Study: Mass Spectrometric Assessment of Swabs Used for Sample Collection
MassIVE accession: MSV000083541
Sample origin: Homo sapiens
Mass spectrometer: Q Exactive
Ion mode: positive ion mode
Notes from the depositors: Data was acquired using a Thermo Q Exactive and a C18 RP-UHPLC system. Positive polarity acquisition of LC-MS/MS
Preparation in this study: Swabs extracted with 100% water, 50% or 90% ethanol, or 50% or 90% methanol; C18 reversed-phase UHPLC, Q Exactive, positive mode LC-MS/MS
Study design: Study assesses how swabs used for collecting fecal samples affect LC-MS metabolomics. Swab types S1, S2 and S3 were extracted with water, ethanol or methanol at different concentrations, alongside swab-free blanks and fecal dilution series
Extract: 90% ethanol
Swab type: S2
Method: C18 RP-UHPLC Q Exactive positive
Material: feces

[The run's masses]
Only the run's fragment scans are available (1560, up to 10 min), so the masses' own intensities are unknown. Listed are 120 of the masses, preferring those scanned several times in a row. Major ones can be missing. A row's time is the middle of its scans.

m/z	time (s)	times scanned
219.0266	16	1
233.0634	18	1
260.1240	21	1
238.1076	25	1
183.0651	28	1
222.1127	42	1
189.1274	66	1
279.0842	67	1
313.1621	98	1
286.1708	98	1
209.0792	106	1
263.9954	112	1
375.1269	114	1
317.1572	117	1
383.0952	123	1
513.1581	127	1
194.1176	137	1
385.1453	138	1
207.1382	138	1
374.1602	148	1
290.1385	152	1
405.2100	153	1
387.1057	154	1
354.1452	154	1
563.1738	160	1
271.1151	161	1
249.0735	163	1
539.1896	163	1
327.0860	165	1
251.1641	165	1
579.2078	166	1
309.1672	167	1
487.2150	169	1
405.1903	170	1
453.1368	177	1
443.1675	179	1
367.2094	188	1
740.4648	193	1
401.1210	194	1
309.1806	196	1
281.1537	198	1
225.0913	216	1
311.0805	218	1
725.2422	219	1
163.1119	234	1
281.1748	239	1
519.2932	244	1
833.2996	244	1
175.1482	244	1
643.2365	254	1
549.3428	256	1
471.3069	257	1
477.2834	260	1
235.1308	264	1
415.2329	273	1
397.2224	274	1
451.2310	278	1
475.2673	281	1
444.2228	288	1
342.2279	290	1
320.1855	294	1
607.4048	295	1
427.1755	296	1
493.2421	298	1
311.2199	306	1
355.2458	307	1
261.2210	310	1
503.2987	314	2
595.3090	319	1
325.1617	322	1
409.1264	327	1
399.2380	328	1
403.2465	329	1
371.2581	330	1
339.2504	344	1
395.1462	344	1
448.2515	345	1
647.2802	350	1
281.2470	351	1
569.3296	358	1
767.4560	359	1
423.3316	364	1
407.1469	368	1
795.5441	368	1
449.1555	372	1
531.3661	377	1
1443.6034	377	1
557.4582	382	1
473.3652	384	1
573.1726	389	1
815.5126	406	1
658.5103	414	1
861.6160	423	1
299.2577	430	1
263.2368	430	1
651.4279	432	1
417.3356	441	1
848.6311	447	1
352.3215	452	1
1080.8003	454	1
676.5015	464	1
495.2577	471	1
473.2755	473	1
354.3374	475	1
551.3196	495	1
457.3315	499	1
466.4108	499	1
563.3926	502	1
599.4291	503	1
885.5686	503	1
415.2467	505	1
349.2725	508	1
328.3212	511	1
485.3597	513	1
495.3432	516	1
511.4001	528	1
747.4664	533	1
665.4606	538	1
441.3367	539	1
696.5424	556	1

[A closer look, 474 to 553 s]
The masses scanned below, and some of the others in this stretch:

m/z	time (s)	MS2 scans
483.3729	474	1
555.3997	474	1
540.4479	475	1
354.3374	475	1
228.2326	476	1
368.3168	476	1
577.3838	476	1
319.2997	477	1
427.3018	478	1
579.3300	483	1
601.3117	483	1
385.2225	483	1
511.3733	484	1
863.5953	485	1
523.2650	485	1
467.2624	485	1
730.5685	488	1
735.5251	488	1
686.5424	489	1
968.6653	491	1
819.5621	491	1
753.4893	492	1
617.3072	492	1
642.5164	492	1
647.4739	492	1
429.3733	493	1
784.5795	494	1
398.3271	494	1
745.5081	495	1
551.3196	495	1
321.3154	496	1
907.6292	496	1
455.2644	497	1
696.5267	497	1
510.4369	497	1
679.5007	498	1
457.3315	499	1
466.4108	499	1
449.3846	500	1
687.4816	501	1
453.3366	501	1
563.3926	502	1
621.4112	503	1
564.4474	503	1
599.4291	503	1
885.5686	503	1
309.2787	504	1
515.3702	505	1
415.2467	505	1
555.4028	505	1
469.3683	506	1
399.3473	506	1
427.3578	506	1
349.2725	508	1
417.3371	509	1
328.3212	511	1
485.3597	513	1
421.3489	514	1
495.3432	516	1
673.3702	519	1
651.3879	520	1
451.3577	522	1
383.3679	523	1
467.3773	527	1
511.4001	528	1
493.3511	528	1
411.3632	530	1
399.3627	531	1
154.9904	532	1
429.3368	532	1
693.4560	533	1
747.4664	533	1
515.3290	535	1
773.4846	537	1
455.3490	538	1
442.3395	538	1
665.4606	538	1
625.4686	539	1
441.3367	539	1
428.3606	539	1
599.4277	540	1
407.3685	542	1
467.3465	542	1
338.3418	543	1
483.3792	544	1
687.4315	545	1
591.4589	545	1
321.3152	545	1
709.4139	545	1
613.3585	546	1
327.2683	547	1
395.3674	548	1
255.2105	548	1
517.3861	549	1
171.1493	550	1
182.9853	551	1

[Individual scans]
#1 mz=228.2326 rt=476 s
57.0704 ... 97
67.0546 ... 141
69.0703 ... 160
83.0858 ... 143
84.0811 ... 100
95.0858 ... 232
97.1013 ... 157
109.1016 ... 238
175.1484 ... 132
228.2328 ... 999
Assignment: Likely formula C14H29NO ([M+H]+, ion C14H30NO+). (p = 0.80).
Peak assignments: m/z 228.2328 C14H30NO+ precursor; m/z 109.1016 C8H13+; m/z 97.1013 C7H13+; m/z 95.0858 C7H11+; m/z 84.0811 C5H10N+; m/z 83.0858 C6H11+; m/z 69.0703 C5H9+; m/z 67.0546 C5H7+; m/z 57.0704 C4H9+

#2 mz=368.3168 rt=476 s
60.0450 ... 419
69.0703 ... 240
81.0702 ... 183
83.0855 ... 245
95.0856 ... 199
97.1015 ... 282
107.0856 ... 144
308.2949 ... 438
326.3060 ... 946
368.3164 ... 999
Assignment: Ion formula probably C22H42NO3+. (p = 0.81).
Peak assignments: m/z 368.3164 C22H42NO3+ precursor; m/z 326.3060 C20H40NO2+ loss of C2H2O; m/z 308.2949 C20H38NO+ loss of C2H4O2; m/z 107.0856 C8H11+; m/z 97.1015 C7H13+; m/z 95.0856 C7H11+; m/z 83.0855 C6H11+; m/z 81.0702 C6H9+; m/z 69.0703 C5H9+; m/z 60.0450 C2H6NO+

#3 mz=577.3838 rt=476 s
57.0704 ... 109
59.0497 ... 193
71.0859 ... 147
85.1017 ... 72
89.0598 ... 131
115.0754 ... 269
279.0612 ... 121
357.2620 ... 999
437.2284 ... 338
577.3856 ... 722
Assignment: [M+Na]+ of C28H59O8P; a weak lead is bis[2-(2-decoxyethoxy)ethyl] hydrogen phosphate, CCCCCCCCCCOCCOCCOP(=O)(O)OCCOCCOCCCCCCCCCC or something close to it. (p = 0.51). Class: Organic phosphoric acids and derivatives. This ion alone may not settle the call.
Peak assignments: m/z 577.3856 C28H59NaO8P+ precursor; m/z 437.2284 C18H39NaO8P+; m/z 357.2620 C18H38NaO5+; m/z 279.0612 C8H17NaO7P+; m/z 115.0754 C6H11O2+; m/z 85.1017 C6H13+; m/z 71.0859 C5H11+; m/z 59.0497 C3H7O+; m/z 57.0704 C4H9+

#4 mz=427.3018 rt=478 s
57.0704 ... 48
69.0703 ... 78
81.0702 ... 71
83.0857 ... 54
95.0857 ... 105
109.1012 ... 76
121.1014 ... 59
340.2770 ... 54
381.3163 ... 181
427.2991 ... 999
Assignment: By mass alone: 121.1014 C9H13+, 109.1012 C8H13+, 95.0857 C7H11+, 83.0857 C6H11+, 81.0702 C6H9+, 69.0703 C5H9+, 57.0704 C4H9+. Tentative formulas, best first: C28H43OS+ 0.09.

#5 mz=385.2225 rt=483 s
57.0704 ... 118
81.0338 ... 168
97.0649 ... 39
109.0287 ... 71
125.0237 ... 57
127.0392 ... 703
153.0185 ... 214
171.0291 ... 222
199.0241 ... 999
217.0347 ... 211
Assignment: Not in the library, but it fragments like Dodecyl gallate (CCCCCCCCCCCCOC(=O)c1cc(O)c(O)c(O)c1) offset by +46.0055 = +CH2O2. 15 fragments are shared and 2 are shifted. Formula C20H32O7, [M+H]+. The formula is firmer than the structure.
Peak assignments: m/z 217.0347 C8H9O7+; m/z 199.0241 C8H7O6+; m/z 171.0291 C7H7O5+; m/z 153.0185 C7H5O4+; m/z 127.0392 C6H7O3+; m/z 125.0237 C6H5O3+; m/z 109.0287 C6H5O2+; m/z 81.0338 C5H5O+; m/z 57.0704 C4H9+

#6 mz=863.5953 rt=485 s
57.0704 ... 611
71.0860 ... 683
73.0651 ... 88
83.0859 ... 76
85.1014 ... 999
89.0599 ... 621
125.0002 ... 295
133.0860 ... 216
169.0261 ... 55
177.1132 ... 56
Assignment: By mass alone: 89.0599 C4H9O2+, 85.1014 C6H13+, 83.0859 C6H11+, 73.0651 C4H9O+, 71.0860 C5H11+, 57.0704 C4H9+. Possible markers: 89.0599 (polyethylene glycol unit).

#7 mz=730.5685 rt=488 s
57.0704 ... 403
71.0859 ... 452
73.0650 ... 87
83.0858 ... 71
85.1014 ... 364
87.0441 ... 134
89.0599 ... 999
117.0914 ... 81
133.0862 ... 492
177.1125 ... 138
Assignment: [M+NH4]+ of C37H76O12; a weak lead is CCCCCCCCCCCCCCCOCCOCCOCCOCCOCCOCCOCCOCCOCCOCCOCCO or something close to it. (p = 0.50).
Peak assignments: m/z 177.1125 C8H17O4+; m/z 133.0862 C6H13O3+; m/z 117.0914 C6H13O2+; m/z 89.0599 C4H9O2+; m/z 87.0441 C4H7O2+; m/z 85.1014 C6H13+; m/z 83.0858 C6H11+; m/z 73.0650 C4H9O+; m/z 71.0859 C5H11+; m/z 57.0704 C4H9+

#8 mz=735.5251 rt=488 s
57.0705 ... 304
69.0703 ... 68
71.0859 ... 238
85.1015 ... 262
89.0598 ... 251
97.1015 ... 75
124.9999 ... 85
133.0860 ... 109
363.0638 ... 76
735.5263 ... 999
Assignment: Comes out with scan 7, and the two masses fit one molecule, C37H76O12, as [M+NH4]+ there and [M+Na]+ here. Without that clue: By mass alone: 97.1015 C7H13+, 89.0598 C4H9O2+, 85.1015 C6H13+, 71.0859 C5H11+, 69.0703 C5H9+, 57.0705 C4H9+. Possible markers: 89.0598 (polyethylene glycol unit).

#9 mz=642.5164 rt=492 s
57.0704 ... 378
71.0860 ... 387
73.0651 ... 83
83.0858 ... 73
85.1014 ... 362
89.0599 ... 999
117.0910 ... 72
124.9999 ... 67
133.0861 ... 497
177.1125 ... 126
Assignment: Likely formula C33H68O10 ([M+NH4]+, ion C33H72NO10+). (p = 0.97). Class: Organooxygen compounds.
Peak assignments: m/z 177.1125 C8H17O4+; m/z 133.0861 C6H13O3+; m/z 117.0910 C6H13O2+; m/z 89.0599 C4H9O2+; m/z 85.1014 C6H13+; m/z 83.0858 C6H11+; m/z 73.0651 C4H9O+; m/z 71.0860 C5H11+; m/z 57.0704 C4H9+

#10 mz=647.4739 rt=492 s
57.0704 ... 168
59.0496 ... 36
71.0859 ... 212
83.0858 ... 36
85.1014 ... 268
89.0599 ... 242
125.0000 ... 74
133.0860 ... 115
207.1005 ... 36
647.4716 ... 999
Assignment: Elutes with scan 9, and the two masses fit one molecule, C33H68O10, as [M+NH4]+ there and [M+Na]+ here. So this ion is probably C33H68NaO10+.
Peak assignments: m/z 647.4716 C33H68NaO10+ precursor; m/z 133.0860 C6H13O3+; m/z 89.0599 C4H9O2+; m/z 85.1014 C6H13+; m/z 83.0858 C6H11+; m/z 71.0859 C5H11+; m/z 59.0496 C3H7O+; m/z 57.0704 C4H9+

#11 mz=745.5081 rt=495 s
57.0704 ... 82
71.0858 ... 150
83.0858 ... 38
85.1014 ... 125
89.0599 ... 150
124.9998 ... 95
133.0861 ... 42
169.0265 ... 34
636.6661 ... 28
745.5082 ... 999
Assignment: Likely formula C38H74O12 ([M+Na]+, ion C38H74NaO12+). This ion alone may not settle the call. (p = 0.93).
Peak assignments: m/z 745.5082 C38H74NaO12+ precursor; m/z 133.0861 C6H13O3+; m/z 89.0599 C4H9O2+; m/z 85.1014 C6H13+; m/z 83.0858 C6H11+; m/z 71.0858 C5H11+; m/z 57.0704 C4H9+

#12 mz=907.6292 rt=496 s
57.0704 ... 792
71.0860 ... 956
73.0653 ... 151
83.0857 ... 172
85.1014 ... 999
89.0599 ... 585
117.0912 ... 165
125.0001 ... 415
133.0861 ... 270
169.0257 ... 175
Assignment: By mass alone: 133.0861 C6H13O3+, 117.0912 C6H13O2+, 89.0599 C4H9O2+, 85.1014 C6H13+, 83.0857 C6H11+, 73.0653 C4H9O+, 71.0860 C5H11+, 57.0704 C4H9+. Possible markers: 133.0861 (polyethylene glycol unit), 89.0599 (polyethylene glycol unit).

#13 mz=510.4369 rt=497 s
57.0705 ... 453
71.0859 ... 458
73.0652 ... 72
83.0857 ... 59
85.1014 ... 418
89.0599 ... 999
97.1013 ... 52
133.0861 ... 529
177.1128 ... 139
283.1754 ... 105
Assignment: [M+NH4]+ of C27H56O7; a weak lead is CCCCCCCCCCCCCCCOCCOCCOCCOCCOCCOCCO or something close to it. (p = 0.53). Class: Organooxygen compounds.
Candidates for C27H56O7 [M+NH4]+, with the chance of each: CCCCCCCCCCCCCCCOCCOCCOCCOCCOCCOCCO: 38%; something else: 62%
Peak assignments: m/z 283.1754 C12H27O7+; m/z 97.1013 C7H13+; m/z 85.1014 C6H13+; m/z 83.0857 C6H11+; m/z 73.0652 C4H9O+; m/z 71.0859 C5H11+; m/z 57.0705 C4H9+

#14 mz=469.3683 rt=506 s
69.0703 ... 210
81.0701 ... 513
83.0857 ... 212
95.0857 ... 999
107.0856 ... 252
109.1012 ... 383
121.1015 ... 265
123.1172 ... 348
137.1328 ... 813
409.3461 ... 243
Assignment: Composition C31H49O3+; not identified further. (p = 1.00).
Peak assignments: m/z 409.3461 C29H45O+ loss of C2H4O2; m/z 137.1328 C10H17+; m/z 123.1172 C9H15+; m/z 121.1015 C9H13+; m/z 109.1012 C8H13+; m/z 107.0856 C8H11+; m/z 95.0857 C7H11+; m/z 83.0857 C6H11+; m/z 81.0701 C6H9+; m/z 69.0703 C5H9+

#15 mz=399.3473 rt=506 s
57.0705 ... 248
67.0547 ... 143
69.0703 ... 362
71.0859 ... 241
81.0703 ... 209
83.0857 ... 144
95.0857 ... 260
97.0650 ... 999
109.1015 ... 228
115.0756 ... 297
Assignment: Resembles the [M+H]+ spectrum of MG 24:1 (m/z 441.3938); the precursor differs by -C3H6. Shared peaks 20, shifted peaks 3. Likely C24H46O4, observed as [M+H]+. The formula is firmer than the structure.
Peak assignments: m/z 109.1015 C8H13+; m/z 97.0650 C6H9O+; m/z 95.0857 C7H11+; m/z 83.0857 C6H11+; m/z 81.0703 C6H9+; m/z 71.0859 C5H11+; m/z 69.0703 C5H9+; m/z 67.0547 C5H7+; m/z 57.0705 C4H9+

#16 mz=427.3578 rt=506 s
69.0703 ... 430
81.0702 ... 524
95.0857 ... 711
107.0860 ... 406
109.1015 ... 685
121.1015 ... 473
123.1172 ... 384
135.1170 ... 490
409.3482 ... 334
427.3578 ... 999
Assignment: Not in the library, but it fragments like 17(21)-Hopen-6-one (CC(C)C1=C2CCC3(C)C(CCC4C5(C)CCCC(C)(C)C5C(=O)CC43C)C2(C)CC1) offset by +1.9793 = +O -CH2. 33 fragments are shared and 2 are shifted. Formula C29H46O2, [M+H]+. Treat the relationship as a lead only.
Peak assignments: m/z 427.3578 C29H47O2+ precursor; m/z 409.3482 C29H45O+ loss of H2O; m/z 135.1170 C10H15+; m/z 123.1172 C9H15+; m/z 121.1015 C9H13+; m/z 109.1015 C8H13+; m/z 107.0860 C8H11+; m/z 95.0857 C7H11+; m/z 81.0702 C6H9+; m/z 69.0703 C5H9+

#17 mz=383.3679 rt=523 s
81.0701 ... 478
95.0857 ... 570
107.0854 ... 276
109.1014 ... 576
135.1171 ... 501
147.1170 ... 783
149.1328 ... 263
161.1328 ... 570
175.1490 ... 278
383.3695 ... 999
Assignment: Composition C28H47+; not identified further. (p = 1.00). Class: Steroids and steroid derivatives.
Candidates, with the chance of each: Campesterol, CC(C)C(C)CCC(C)C1CCC2C3CC=C4CC(O)CCC4(C)C3CCC12C as [M+H-H2O]+: 26%; 6alpha-hydroxycampestanol, CC(C)C(C)CCC(C)C1CCC2C3CC(O)C4CC(O)CCC4(C)C3CCC12C as [M+H-2H2O]+: 4%; something else: 70%
Peak assignments: m/z 383.3695 C28H47+ precursor; m/z 175.1490 C13H19+; m/z 161.1328 C12H17+; m/z 149.1328 C11H17+; m/z 147.1170 C11H15+; m/z 135.1171 C10H15+; m/z 109.1014 C8H13+; m/z 107.0854 C8H11+; m/z 95.0857 C7H11+; m/z 81.0701 C6H9+

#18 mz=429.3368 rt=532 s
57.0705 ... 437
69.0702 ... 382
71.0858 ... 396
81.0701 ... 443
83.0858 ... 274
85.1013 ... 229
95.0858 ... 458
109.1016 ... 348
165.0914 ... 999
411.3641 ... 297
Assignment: Ion formula probably C28H45O3+. The call may need more than this one scan. (p = 0.67).
Peak assignments: m/z 165.0914 C10H13O2+; m/z 109.1016 C8H13+; m/z 95.0858 C7H11+; m/z 85.1013 C6H13+; m/z 83.0858 C6H11+; m/z 81.0701 C6H9+; m/z 71.0858 C5H11+; m/z 69.0702 C5H9+; m/z 57.0705 C4H9+

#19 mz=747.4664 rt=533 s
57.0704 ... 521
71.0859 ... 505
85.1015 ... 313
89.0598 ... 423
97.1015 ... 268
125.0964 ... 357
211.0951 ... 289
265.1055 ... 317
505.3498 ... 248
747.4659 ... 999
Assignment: By mass alone: 125.0964 C8H13O+, 97.1015 C7H13+, 89.0598 C4H9O2+, 85.1015 C6H13+, 71.0859 C5H11+, 57.0704 C4H9+. Possible markers: 89.0598 (polyethylene glycol unit). Tentative formulas, best first: C40H68NaO11+ 0.18.

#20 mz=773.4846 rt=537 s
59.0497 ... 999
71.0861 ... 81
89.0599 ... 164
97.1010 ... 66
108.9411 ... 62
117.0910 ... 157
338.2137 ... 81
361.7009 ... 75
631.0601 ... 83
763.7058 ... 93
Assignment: By mass alone: 97.1010 C7H13+, 89.0599 C4H9O2+, 71.0861 C5H11+, 59.0497 C3H7O+. Possible markers: 89.0599 (polyethylene glycol unit).

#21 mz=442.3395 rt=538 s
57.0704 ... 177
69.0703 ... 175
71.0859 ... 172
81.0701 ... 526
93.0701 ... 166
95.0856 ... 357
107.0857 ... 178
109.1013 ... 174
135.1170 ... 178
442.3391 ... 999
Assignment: By mass alone: 135.1170 C10H15+, 109.1013 C8H13+, 107.0857 C8H11+, 95.0856 C7H11+, 93.0701 C7H9+, 81.0701 C6H9+, 71.0859 C5H11+, 69.0703 C5H9+, 57.0704 C4H9+.

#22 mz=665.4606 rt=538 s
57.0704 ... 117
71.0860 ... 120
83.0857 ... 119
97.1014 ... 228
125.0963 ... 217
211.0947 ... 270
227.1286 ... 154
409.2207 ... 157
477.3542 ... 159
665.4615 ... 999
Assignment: Ion formula probably C36H66NaO9+.
Peak assignments: m/z 665.4615 C36H66NaO9+ precursor; m/z 477.3542 C27H50NaO5+; m/z 409.2207 C20H34NaO7+; m/z 227.1286 C12H19O4+; m/z 211.0947 C9H16NaO4+; m/z 125.0963 C8H13O+; m/z 97.1014 C7H13+; m/z 83.0857 C6H11+; m/z 71.0860 C5H11+; m/z 57.0704 C4H9+

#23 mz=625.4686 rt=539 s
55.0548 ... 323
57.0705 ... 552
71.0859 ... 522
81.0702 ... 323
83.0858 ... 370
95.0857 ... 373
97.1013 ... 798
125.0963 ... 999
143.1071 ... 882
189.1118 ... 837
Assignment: Tentative formulas, best first: C36H65O8+ 0.61. Top candidate: [M+H]+ of C36H64O8. If C36H65O8+: fragment formulas: 189.1118 C9H17O4+, 143.1071 C8H15O2+, 125.0963 C8H13O+, 97.1013 C7H13+, 95.0857 C7H11+, 83.0858 C6H11+, 81.0702 C6H9+, 71.0859 C5H11+, 57.0705 C4H9+, 55.0548 C4H7+.

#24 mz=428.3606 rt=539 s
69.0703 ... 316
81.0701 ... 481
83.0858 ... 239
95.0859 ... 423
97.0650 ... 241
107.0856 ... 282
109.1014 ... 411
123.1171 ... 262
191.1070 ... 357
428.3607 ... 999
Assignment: Ion formula probably C29H47O2+. The selected precursor is its M+1 isotope peak. (p = 0.78)

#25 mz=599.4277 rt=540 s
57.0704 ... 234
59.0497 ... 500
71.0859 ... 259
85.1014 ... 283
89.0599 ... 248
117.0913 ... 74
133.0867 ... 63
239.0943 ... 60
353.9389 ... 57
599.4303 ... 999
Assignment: By mass alone: 133.0867 C6H13O3+, 117.0913 C6H13O2+, 89.0599 C4H9O2+, 85.1014 C6H13+, 71.0859 C5H11+, 59.0497 C3H7O+, 57.0704 C4H9+. Possible markers: 89.0599 (polyethylene glycol unit). Tentative formulas, best first: C32H59N2O8+ 0.10.

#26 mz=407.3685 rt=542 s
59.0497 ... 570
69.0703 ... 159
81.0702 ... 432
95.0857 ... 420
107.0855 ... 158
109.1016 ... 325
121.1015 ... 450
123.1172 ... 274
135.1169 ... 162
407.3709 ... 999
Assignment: By mass alone: 135.1169 C10H15+, 123.1172 C9H15+, 121.1015 C9H13+, 109.1016 C8H13+, 107.0855 C8H11+, 95.0857 C7H11+, 81.0702 C6H9+, 69.0703 C5H9+, 59.0497 C3H7O+.

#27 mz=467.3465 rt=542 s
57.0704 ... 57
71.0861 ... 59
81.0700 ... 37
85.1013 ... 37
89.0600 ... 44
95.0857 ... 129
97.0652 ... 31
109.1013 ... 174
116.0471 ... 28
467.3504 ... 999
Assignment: By mass alone: 109.1013 C8H13+, 97.0652 C6H9O+, 95.0857 C7H11+, 89.0600 C4H9O2+, 85.1013 C6H13+, 81.0700 C6H9+, 71.0861 C5H11+, 57.0704 C4H9+. Possible markers: 89.0600 (polyethylene glycol unit). Tentative formulas, best first: C26H47N2O5+ 0.36.

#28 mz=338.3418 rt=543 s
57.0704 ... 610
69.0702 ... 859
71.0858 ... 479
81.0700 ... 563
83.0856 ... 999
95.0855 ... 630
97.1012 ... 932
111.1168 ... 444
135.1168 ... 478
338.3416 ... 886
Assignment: Likely formula C22H43NO ([M+H]+, ion C22H44NO+). (p = 0.95). Class: Fatty Acyls.
Peak assignments: m/z 338.3416 C22H44NO+ precursor; m/z 135.1168 C10H15+; m/z 111.1168 C8H15+; m/z 97.1012 C7H13+; m/z 95.0855 C7H11+; m/z 83.0856 C6H11+; m/z 81.0700 C6H9+; m/z 71.0858 C5H11+; m/z 69.0702 C5H9+; m/z 57.0704 C4H9+

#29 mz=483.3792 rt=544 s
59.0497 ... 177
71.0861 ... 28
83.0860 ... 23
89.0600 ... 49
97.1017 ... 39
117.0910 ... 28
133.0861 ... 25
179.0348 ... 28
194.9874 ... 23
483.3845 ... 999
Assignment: By mass alone: 133.0861 C6H13O3+, 97.1017 C7H13+, 89.0600 C4H9O2+, 83.0860 C6H11+, 71.0861 C5H11+, 59.0497 C3H7O+. Possible markers: 89.0600 (polyethylene glycol unit).

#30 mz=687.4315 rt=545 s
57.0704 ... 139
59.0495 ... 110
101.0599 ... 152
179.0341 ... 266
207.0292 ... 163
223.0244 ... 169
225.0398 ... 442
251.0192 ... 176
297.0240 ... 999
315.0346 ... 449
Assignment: By mass alone: 101.0599 C5H9O2+, 59.0495 C3H7O+, 57.0704 C4H9+.

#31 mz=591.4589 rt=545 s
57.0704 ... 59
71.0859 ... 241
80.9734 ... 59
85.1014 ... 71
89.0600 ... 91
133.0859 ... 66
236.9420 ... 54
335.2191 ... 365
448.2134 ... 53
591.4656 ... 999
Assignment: Ion formula probably C36H63O6+. This scan alone may not settle the call.

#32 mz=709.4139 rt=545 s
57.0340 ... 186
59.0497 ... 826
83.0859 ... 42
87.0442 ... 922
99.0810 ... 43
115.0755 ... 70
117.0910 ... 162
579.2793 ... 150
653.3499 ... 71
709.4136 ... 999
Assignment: By mass alone: 115.0755 C6H11O2+, 87.0442 C4H7O2+, 59.0497 C3H7O+, 57.0340 C3H5O+. Tentative formulas, best first: C38H61O12+ 0.28; C31H66O15P+ 0.24; C36H62NaO12+ 0.15.

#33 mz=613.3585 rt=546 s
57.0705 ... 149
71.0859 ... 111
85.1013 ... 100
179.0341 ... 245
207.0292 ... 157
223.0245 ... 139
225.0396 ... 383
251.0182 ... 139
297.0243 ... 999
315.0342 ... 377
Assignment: Tentative formulas, best first: C32H53O11+ 0.68. Top candidate: [M+H]+ of C32H52O11. If C32H53O11+: assigned product ions: 315.0342 C12H11O10+, 297.0243 C12H9O9+, 251.0182 C11H7O7+, 225.0396 C10H9O6+, 223.0245 C10H7O6+, 207.0292 C10H7O5+, 179.0341 C9H7O4+, 85.1013 C6H13+, 71.0859 C5H11+, 57.0705 C4H9+.

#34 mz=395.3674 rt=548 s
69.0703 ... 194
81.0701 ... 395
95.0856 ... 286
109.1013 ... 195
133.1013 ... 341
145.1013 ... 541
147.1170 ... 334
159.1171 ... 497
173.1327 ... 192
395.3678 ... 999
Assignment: Likely formula C29H50O2 ([M+H-2H2O]+, ion C29H47+). (p = 0.86). Class: Steroids and steroid derivatives.
Peak assignments: m/z 395.3678 C29H47+ precursor; m/z 173.1327 C13H17+; m/z 159.1171 C12H15+; m/z 147.1170 C11H15+; m/z 145.1013 C11H13+; m/z 133.1013 C10H13+; m/z 109.1013 C8H13+; m/z 95.0856 C7H11+; m/z 81.0701 C6H9+; m/z 69.0703 C5H9+

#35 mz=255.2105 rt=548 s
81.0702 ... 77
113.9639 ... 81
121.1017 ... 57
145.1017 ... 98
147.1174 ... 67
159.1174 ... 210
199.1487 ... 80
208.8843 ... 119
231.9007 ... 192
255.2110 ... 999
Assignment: Ion formula probably C19H27+. (p = 0.80).
Peak assignments: m/z 255.2110 C19H27+ precursor; m/z 199.1487 C15H19+ loss of C4H8; m/z 159.1174 C12H15+ loss of C7H12; m/z 147.1174 C11H15+; m/z 145.1017 C11H13+; m/z 121.1017 C9H13+; m/z 81.0702 C6H9+

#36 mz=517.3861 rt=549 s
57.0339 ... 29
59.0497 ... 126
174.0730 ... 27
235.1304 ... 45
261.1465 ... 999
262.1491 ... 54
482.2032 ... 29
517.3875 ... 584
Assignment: Ion formula probably C30H54NaO5+. (p = 0.55).
Peak assignments: m/z 517.3875 C30H54NaO5+ precursor; m/z 261.1465 C14H22NaO3+; m/z 235.1304 C12H20NaO3+; m/z 59.0497 C3H7O+

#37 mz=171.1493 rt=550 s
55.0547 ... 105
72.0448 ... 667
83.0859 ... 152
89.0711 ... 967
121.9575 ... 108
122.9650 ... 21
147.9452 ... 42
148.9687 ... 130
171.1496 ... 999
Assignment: Likely formula C9H18N2O ([M+H]+, ion C9H19N2O+). (p = 0.88).
Candidates for C9H18N2O [M+H]+, with the chance of each: 3-Cyclohexyl-1,1-dimethylurea, CN(C)C(=O)NC1CCCCC1: 27%; something else: 73%
Peak assignments: m/z 171.1496 C9H19N2O+ precursor; m/z 89.0711 C3H9N2O+ loss of C6H10; m/z 83.0859 C6H11+ loss of C3H8N2O; m/z 72.0448 C3H6NO+ loss of C6H13N; m/z 55.0547 C4H7+

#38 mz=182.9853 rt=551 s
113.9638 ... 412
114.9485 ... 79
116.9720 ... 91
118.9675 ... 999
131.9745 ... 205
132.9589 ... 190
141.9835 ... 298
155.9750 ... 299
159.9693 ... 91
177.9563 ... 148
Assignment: Reads as inorganic or metal-containing ion. (p = 0.80)

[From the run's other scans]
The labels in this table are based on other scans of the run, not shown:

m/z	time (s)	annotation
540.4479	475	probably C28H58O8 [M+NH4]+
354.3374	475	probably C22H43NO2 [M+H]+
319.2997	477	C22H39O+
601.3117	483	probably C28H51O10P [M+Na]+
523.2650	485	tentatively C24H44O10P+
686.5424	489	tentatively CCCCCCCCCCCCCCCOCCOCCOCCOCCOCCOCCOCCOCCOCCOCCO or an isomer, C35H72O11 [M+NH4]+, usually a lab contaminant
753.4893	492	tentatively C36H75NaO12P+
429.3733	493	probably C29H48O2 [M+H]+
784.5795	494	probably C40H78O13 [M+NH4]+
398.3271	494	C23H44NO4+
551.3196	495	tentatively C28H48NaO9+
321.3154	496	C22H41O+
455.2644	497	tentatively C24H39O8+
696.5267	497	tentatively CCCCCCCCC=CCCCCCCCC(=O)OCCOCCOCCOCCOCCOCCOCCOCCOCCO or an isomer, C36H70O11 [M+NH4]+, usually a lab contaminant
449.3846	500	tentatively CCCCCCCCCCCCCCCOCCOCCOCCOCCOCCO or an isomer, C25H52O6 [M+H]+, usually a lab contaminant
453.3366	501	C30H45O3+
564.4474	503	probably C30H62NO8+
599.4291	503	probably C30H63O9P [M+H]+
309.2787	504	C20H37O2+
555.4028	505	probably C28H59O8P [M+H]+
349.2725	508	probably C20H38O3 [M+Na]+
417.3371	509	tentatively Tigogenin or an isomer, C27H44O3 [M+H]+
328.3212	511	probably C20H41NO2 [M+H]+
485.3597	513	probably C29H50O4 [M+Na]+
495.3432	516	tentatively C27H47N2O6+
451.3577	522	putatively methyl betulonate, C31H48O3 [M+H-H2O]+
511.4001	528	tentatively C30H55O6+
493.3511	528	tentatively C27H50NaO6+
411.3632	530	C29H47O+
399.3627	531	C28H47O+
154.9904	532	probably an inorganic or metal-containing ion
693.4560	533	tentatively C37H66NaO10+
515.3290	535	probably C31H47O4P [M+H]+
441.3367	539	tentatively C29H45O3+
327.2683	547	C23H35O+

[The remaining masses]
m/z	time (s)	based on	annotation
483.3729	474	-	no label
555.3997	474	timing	probably [M+H]+ of the molecule that gives 577.3838 (C28H59O8P)
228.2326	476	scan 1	probably C14H29NO [M+H]+
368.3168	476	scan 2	tentatively C22H42NO3+
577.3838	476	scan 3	tentatively bis[2-(2-decoxyethoxy)ethyl] hydrogen phosphate or an isomer, C28H59O8P [M+Na]+
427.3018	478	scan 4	no label
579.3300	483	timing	probably [M+H]+ of the molecule that gives 601.3117 (C28H51O10P)
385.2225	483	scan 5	probably C20H32O7 [M+H]+
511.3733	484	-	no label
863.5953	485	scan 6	no label
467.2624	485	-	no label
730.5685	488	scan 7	tentatively CCCCCCCCCCCCCCCOCCOCCOCCOCCOCCOCCOCCOCCOCCOCCOCCO or an isomer, C37H76O12 [M+NH4]+, usually a lab contaminant
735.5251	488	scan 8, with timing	probably [M+Na]+ of the molecule that gives 730.5685 (C37H76O12), usually a lab contaminant
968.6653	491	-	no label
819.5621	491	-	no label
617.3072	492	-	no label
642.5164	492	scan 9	probably C33H68O10 [M+NH4]+
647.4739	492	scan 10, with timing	probably [M+Na]+ of the molecule that gives 642.5164 (C33H68O10)
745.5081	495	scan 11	probably C38H74O12 [M+Na]+
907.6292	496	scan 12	no label
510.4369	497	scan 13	tentatively CCCCCCCCCCCCCCCOCCOCCOCCOCCOCCOCCO or an isomer, C27H56O7 [M+NH4]+, usually a lab contaminant
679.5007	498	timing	probably [M+H]+ of the molecule that gives 696.5267 (C36H70O11), usually a lab contaminant
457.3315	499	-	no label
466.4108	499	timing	probably [M+NH4]+ of the molecule that gives 449.3846 (tentatively CCCCCCCCCCCCCCCOCCOCCOCCOCCOCCO or an isomer), usually a lab contaminant
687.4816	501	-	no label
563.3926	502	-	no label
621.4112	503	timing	probably [M+Na]+ of the molecule that gives 599.4291 (C30H63O9P)
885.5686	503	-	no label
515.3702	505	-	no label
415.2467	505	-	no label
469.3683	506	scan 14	C31H49O3+
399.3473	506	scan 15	probably C24H46O4 [M+H]+
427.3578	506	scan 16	probably C29H46O2 [M+H]+
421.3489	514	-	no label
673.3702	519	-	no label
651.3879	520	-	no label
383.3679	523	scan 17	C28H47+
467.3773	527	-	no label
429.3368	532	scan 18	tentatively C28H45O3+
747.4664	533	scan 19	no label
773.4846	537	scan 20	no label
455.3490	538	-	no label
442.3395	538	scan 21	no label
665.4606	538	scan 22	tentatively C36H66NaO9+
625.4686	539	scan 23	no label
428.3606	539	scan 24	perhaps an isotope peak of C29H47O2+
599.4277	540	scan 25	no label
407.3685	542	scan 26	no label
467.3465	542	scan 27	no label
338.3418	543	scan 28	probably C22H43NO [M+H]+
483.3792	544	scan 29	no label
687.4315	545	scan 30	no label
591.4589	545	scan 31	tentatively C36H63O6+
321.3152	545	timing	probably [M+H-NH3]+ of the molecule that gives 338.3418 (C22H43NO)
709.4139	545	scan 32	no label
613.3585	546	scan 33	no label
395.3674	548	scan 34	probably C29H50O2 [M+H-2H2O]+
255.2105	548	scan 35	tentatively C19H27+
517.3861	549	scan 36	tentatively C30H54NaO5+
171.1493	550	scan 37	probably C9H18N2O [M+H]+
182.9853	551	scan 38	probably an inorganic or metal-containing ion

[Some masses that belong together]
- At 476 s, 2 masses probably come from one molecule, tentatively bis[2-(2-decoxyethoxy)ethyl] hydrogen phosphate or an isomer (C28H59O8P): 577.3838 [M+Na]+ and 555.3997 [M+H]+.
- At 483 s, 2 masses probably come from one molecule, C28H51O10P: 601.3117 [M+Na]+ and 579.3300 [M+H]+.
- At 488 s, 2 masses probably come from one molecule, tentatively CCCCCCCCCCCCCCCOCCOCCOCCOCCOCCOCCOCCOCCOCCOCCOCCO or an isomer (C37H76O12), usually a lab contaminant: 730.5685 [M+NH4]+ and 735.5251 [M+Na]+.
- At 492 s, 2 masses probably come from one molecule, C33H68O10: 642.5164 [M+NH4]+ and 647.4739 [M+Na]+.
- At 497 s, 2 masses probably come from one molecule, tentatively CCCCCCCCC=CCCCCCCCC(=O)OCCOCCOCCOCCOCCOCCOCCOCCOCCO or an isomer (C36H70O11), usually a lab contaminant: 696.5267 [M+NH4]+ and 679.5007 [M+H]+.
- At 500 s, 2 masses probably come from one molecule, tentatively CCCCCCCCCCCCCCCOCCOCCOCCOCCOCCO or an isomer (C25H52O6), usually a lab contaminant: 449.3846 [M+H]+ and 466.4108 [M+NH4]+.
- At 503 s, 2 masses probably come from one molecule, C30H63O9P: 599.4291 [M+H]+ and 621.4112 [M+Na]+.
- At 543 s, 2 masses probably come from one molecule, C22H43NO: 338.3418 [M+H]+ and 321.3152 [M+H-NH3]+.